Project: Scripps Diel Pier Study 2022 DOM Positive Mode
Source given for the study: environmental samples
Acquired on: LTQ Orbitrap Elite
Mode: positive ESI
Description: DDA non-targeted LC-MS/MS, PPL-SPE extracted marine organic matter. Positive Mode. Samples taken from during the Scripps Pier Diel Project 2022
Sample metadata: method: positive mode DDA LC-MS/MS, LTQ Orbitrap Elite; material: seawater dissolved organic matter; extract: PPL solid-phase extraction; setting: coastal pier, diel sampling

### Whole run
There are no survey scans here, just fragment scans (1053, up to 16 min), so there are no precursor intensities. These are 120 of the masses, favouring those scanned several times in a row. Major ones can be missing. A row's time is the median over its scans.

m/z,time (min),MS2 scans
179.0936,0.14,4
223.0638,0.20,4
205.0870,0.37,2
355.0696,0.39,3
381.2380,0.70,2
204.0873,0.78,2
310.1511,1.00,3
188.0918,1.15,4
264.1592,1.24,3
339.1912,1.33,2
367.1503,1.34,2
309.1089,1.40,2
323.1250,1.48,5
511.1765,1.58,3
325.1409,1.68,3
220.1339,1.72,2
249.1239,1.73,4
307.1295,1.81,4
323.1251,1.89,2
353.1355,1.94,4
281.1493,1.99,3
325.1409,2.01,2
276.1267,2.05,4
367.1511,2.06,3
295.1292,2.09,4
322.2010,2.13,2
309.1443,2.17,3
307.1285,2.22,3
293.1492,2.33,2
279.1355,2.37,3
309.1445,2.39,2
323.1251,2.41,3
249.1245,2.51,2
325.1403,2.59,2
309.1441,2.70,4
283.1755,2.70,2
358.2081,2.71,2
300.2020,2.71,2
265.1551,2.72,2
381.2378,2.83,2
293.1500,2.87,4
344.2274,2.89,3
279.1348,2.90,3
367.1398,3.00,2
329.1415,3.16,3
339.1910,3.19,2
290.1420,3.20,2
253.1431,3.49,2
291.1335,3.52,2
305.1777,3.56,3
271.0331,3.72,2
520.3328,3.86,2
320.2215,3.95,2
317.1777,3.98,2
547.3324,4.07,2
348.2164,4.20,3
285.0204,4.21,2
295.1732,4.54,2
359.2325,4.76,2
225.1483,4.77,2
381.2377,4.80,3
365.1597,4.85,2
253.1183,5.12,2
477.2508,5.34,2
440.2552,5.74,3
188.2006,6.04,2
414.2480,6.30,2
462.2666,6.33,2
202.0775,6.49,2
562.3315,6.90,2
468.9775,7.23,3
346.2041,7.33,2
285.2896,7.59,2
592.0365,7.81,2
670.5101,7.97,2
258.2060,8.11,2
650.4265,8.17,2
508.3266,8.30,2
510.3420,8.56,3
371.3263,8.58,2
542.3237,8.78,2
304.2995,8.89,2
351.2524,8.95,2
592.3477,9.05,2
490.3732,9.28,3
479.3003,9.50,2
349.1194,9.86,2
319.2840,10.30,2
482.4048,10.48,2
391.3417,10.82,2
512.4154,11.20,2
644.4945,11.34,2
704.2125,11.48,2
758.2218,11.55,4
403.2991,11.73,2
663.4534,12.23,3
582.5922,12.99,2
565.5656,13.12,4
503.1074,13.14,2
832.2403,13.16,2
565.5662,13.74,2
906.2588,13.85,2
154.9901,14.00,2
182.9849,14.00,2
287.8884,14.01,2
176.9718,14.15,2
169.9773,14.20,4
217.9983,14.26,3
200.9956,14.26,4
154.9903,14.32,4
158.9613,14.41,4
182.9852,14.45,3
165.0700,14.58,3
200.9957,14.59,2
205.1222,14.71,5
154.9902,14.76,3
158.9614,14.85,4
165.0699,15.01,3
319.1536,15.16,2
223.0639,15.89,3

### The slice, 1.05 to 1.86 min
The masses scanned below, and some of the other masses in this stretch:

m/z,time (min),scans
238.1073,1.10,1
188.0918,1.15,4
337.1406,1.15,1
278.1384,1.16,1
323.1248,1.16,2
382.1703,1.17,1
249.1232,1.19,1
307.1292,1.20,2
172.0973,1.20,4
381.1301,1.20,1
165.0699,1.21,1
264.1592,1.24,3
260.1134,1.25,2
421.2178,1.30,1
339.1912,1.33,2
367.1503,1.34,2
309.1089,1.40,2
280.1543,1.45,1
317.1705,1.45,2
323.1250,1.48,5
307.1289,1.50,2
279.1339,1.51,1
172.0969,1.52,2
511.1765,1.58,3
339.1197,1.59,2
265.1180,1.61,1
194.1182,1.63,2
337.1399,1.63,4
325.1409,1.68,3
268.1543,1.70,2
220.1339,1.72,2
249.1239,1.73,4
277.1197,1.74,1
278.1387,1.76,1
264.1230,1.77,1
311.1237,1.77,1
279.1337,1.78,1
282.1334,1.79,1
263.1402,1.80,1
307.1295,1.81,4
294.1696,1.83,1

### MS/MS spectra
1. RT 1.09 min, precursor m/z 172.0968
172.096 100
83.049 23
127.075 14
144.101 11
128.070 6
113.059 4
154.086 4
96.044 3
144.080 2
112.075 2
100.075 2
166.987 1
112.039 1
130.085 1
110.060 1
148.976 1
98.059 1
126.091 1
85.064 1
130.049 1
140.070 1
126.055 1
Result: Best ion formula, uncertain: C8H14NO3+. Confidence 0.85.
Fragment ions:
172.096: C8H14NO3+ precursor
154.086: C8H12NO2+ loss of H2O
144.101: C7H14NO2+ loss of CO
130.085: C6H12NO2+ loss of C2H2O
128.070: C6H10NO2+ loss of C2H4O
127.075: C7H11O2+ loss of CH3NO
113.059: C6H9O2+ loss of C2H5NO
112.075: C6H10NO+ loss of C2H4O2
112.039: C5H6NO2+ loss of C3H8O
110.060: C6H8NO+ loss of C2H6O2
100.075: C5H10NO+ loss of C3H4O2
98.059: C5H8NO+ loss of C3H6O2
96.044: C5H6NO+ loss of C3H8O2
83.049: C5H7O+ loss of C3H7NO2

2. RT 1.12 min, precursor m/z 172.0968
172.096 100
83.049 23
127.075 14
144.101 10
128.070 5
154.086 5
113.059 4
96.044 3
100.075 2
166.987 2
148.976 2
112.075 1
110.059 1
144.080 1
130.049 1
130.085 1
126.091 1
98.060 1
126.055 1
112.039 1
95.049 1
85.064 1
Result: Best ion formula, uncertain: C8H14NO3+. Confidence 0.85.
Fragment ions:
172.096: C8H14NO3+ precursor
154.086: C8H12NO2+ loss of H2O
144.101: C7H14NO2+ loss of CO
130.085: C6H12NO2+ loss of C2H2O
130.049: C5H8NO3+ loss of C3H6
128.070: C6H10NO2+ loss of C2H4O
127.075: C7H11O2+ loss of CH3NO
126.091: C7H12NO+ loss of CH2O2
113.059: C6H9O2+ loss of C2H5NO
112.075: C6H10NO+ loss of C2H4O2
110.059: C6H8NO+ loss of C2H6O2
100.075: C5H10NO+ loss of C3H4O2
96.044: C5H6NO+ loss of C3H8O2
83.049: C5H7O+ loss of C3H7NO2

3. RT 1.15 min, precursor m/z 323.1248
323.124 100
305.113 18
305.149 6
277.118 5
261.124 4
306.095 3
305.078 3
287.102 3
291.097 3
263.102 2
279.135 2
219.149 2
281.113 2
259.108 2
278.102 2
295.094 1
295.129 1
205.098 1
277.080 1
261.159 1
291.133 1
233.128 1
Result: Precursor loses H2O to 305.113, CH4O to 291.097, 2 H2O to 287.102, CH2O2 to 277.118.

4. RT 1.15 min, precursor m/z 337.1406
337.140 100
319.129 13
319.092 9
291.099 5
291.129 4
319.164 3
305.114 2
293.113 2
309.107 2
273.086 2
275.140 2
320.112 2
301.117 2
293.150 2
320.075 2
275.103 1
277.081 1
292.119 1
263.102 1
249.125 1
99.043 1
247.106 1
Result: Precursor loses NH3 to 320.112, H2O to 319.129, C2H4 to 309.107, CH4O to 305.114.

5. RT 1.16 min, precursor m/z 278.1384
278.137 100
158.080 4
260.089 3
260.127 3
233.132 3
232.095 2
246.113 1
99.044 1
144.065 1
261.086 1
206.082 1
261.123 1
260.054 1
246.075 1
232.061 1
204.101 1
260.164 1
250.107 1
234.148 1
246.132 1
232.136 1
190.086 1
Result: Ion C15H20NO4+, likely [M+H]+ of C15H19NO4; structure open.

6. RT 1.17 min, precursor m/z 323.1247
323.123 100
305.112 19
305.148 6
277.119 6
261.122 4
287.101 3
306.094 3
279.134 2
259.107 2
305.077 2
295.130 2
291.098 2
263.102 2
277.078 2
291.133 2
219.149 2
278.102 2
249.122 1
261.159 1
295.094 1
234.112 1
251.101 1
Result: The ion is C15H19N2O6+. Confidence 1.00.
Fragment ions:
323.123: C15H19N2O6+ precursor
305.112: C15H17N2O5+ loss of H2O
287.101: C15H15N2O4+ loss of 2 H2O
263.102: C13H15N2O4+ loss of C2H4O2
261.122: C14H17N2O3+ loss of CH2O3
259.107: C14H15N2O3+ loss of CH2O2 + H2O
251.101: C12H15N2O4+ loss of C3H4O2
249.122: C13H17N2O3+ loss of C2H2O3
234.112: C13H16NO3+ loss of C2H3NO3

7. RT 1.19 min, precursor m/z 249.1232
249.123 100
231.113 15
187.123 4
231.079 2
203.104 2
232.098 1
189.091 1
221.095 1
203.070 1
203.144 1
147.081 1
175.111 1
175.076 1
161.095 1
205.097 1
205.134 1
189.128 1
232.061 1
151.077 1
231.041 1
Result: Best ion formula, uncertain: C13H17N2O3+. The call may need more than this one scan.

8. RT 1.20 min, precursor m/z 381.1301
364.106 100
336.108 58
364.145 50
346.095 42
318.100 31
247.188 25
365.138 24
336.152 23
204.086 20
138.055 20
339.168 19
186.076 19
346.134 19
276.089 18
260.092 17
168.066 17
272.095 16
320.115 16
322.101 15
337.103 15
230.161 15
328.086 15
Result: Precursor loses CH3NO to 336.108.

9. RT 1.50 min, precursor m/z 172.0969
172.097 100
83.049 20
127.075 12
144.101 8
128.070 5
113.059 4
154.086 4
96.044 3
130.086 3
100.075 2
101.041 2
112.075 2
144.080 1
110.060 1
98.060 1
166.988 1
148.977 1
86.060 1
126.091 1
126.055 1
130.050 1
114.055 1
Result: Best ion formula, uncertain: C8H14NO3+. Confidence 0.85.
Fragment ions:
172.097: C8H14NO3+ precursor
154.086: C8H12NO2+ loss of H2O
144.101: C7H14NO2+ loss of CO
130.086: C6H12NO2+ loss of C2H2O
130.050: C5H8NO3+ loss of C3H6
128.070: C6H10NO2+ loss of C2H4O
127.075: C7H11O2+ loss of CH3NO
126.091: C7H12NO+ loss of CH2O2
126.055: C6H8NO2+ loss of C2H6O
113.059: C6H9O2+ loss of C2H5NO
112.075: C6H10NO+ loss of C2H4O2
110.060: C6H8NO+ loss of C2H6O2
100.075: C5H10NO+ loss of C3H4O2
98.060: C5H8NO+ loss of C3H6O2
96.044: C5H6NO+ loss of C3H8O2
86.060: C4H8NO+ loss of C4H6O2
83.049: C5H7O+ loss of C3H7NO2

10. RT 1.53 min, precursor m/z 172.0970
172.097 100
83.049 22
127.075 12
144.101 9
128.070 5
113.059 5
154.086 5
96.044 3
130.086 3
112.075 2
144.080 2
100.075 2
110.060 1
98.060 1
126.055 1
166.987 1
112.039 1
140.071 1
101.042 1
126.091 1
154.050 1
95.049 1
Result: Best ion formula, uncertain: C8H14NO3+. Confidence 0.85.
Fragment ions:
172.097: C8H14NO3+ precursor
154.086: C8H12NO2+ loss of H2O
144.101: C7H14NO2+ loss of CO
140.071: C7H10NO2+ loss of CH4O
130.086: C6H12NO2+ loss of C2H2O
128.070: C6H10NO2+ loss of C2H4O
127.075: C7H11O2+ loss of CH3NO
126.055: C6H8NO2+ loss of C2H6O
113.059: C6H9O2+ loss of C2H5NO
112.075: C6H10NO+ loss of C2H4O2
112.039: C5H6NO2+ loss of C3H8O
110.060: C6H8NO+ loss of C2H6O2
100.075: C5H10NO+ loss of C3H4O2
98.060: C5H8NO+ loss of C3H6O2
96.044: C5H6NO+ loss of C3H8O2
83.049: C5H7O+ loss of C3H7NO2

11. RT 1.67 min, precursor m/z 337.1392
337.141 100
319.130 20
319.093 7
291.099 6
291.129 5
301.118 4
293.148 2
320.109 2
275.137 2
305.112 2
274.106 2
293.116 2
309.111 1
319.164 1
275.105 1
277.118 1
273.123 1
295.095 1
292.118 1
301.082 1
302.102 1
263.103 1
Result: Precursor loses 2 H2O to 301.118, CO2 to 293.148.

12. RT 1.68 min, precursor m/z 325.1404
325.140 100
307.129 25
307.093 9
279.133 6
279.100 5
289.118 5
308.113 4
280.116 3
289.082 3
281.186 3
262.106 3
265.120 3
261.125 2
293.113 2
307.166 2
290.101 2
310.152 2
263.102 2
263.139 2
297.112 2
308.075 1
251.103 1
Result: Precursor loses NH3 to 308.113, H2O to 307.129, 2 H2O to 289.118, CH2O2 to 279.133.

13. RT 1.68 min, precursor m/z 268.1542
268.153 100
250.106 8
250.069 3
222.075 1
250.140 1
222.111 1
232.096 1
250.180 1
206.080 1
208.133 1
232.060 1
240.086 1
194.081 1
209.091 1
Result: Best ion formula, uncertain: C14H22NO4+. The call may need more than this one scan.

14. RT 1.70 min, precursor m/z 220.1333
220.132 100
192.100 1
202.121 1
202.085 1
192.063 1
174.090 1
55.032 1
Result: The ion is C13H18NO2+. A better scan would help confirm this.

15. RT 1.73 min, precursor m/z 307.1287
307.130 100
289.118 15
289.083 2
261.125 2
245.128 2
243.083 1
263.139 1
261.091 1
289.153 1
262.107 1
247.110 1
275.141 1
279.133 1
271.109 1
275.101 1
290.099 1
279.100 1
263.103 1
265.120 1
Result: Precursor loses H2O to 289.118. Candidate ion formulas, none certain: C15H19N2O5+ 0.94. Top candidate: [M+H]+ of C15H18N2O5. Under C15H19N2O5+: assigned product ions: 289.118 C15H17N2O4+, 279.133 C14H19N2O4+, 275.101 C14H15N2O4+, 262.107 C14H16NO4+, 245.128 C14H17N2O2+.

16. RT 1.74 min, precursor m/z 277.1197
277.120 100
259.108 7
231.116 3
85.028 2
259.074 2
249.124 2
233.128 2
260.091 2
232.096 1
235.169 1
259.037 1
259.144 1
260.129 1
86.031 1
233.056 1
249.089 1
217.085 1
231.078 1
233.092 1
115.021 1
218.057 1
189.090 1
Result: Reads as calcium adduct ion (CaC11H22N2O2Na+). Confidence 0.65.

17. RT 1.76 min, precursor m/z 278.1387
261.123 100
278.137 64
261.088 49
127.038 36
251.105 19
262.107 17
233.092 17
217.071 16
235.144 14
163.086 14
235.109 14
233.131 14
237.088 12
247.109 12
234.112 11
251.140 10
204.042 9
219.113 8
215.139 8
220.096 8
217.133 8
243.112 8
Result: Reads as calcium adduct ion (CaC9H24N3O4+). Confidence 0.60.

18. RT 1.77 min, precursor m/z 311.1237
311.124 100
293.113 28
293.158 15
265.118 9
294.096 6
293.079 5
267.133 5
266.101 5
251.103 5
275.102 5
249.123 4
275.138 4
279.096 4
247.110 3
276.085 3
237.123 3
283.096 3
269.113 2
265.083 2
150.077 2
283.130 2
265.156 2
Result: Precursor loses NH3 to 294.096, H2O to 293.113, CO2 to 267.133, CH2O2 to 265.118. By mass alone: 150.077 C6H8N5+.

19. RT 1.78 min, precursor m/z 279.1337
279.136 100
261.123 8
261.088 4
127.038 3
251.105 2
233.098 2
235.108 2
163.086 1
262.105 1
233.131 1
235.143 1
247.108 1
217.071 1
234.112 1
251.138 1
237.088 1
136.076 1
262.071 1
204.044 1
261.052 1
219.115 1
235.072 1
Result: Precursor loses NH3 to 262.105, H2O to 261.123, CO2 to 235.143, CH3NO to 234.112. By mass alone: 127.038 C6H7O3+.

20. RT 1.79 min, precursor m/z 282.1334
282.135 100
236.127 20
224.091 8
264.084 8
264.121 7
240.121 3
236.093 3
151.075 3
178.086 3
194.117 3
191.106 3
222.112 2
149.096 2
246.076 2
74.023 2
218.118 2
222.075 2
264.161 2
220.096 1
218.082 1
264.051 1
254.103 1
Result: Precursor loses H2O to 264.121, C2H2O to 240.121, CH2O2 to 236.127, C2H4O2 to 222.112. By mass alone: 151.075 C9H11O2+, 74.023 C2H4NO2+.

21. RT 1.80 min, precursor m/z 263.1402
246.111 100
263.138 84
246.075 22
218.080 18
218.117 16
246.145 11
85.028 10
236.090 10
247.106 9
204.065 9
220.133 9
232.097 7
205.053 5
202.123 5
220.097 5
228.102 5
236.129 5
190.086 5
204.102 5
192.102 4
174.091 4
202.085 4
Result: Precursor loses CH3NO to 218.117. By mass alone: 85.028 C4H5O2+.

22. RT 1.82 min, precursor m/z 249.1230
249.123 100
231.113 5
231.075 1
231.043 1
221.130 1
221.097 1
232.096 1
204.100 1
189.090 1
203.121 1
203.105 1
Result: The ion is C13H17N2O3+.

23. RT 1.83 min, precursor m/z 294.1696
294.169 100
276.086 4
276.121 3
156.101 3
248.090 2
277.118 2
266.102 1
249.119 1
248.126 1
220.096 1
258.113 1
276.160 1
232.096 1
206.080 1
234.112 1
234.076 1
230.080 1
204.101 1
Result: Reads as metal adduct ion. A better scan would help confirm this. Confidence 0.70.

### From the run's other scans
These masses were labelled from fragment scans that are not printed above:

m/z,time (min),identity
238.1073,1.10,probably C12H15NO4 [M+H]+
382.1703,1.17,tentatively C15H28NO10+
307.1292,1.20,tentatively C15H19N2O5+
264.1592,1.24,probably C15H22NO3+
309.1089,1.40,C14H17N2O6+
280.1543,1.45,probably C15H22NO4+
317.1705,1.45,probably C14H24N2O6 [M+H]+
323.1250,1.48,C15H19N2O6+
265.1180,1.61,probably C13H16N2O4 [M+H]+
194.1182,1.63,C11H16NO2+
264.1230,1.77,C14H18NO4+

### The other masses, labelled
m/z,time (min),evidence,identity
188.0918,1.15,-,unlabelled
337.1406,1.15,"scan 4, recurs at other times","unlabelled (perhaps background, or a peak's tail)"
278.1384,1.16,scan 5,probably C15H19NO4 [M+H]+
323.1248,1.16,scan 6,C15H19N2O6+
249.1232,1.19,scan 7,tentatively C13H17N2O3+
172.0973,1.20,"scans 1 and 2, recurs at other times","tentatively C8H14NO3+ (perhaps background, or a peak's tail)"
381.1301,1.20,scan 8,unlabelled
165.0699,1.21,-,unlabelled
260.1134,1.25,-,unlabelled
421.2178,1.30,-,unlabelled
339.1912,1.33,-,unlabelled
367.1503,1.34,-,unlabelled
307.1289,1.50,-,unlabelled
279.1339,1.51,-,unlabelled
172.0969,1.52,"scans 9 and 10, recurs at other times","tentatively C8H14NO3+ (perhaps background, or a peak's tail)"
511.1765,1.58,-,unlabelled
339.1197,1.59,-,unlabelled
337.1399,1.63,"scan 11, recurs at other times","unlabelled (perhaps background, or a peak's tail)"
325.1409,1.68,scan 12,unlabelled
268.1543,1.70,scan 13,tentatively C14H22NO4+
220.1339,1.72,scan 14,probably C13H18NO2+
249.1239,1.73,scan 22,probably C13H17N2O3+
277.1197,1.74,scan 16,probably a calcium adduct ion
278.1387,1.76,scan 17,probably a calcium adduct ion
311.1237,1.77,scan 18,unlabelled
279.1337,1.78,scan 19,unlabelled
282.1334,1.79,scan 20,unlabelled
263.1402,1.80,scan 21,unlabelled
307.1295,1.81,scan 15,unlabelled
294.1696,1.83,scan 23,probably a metal adduct ion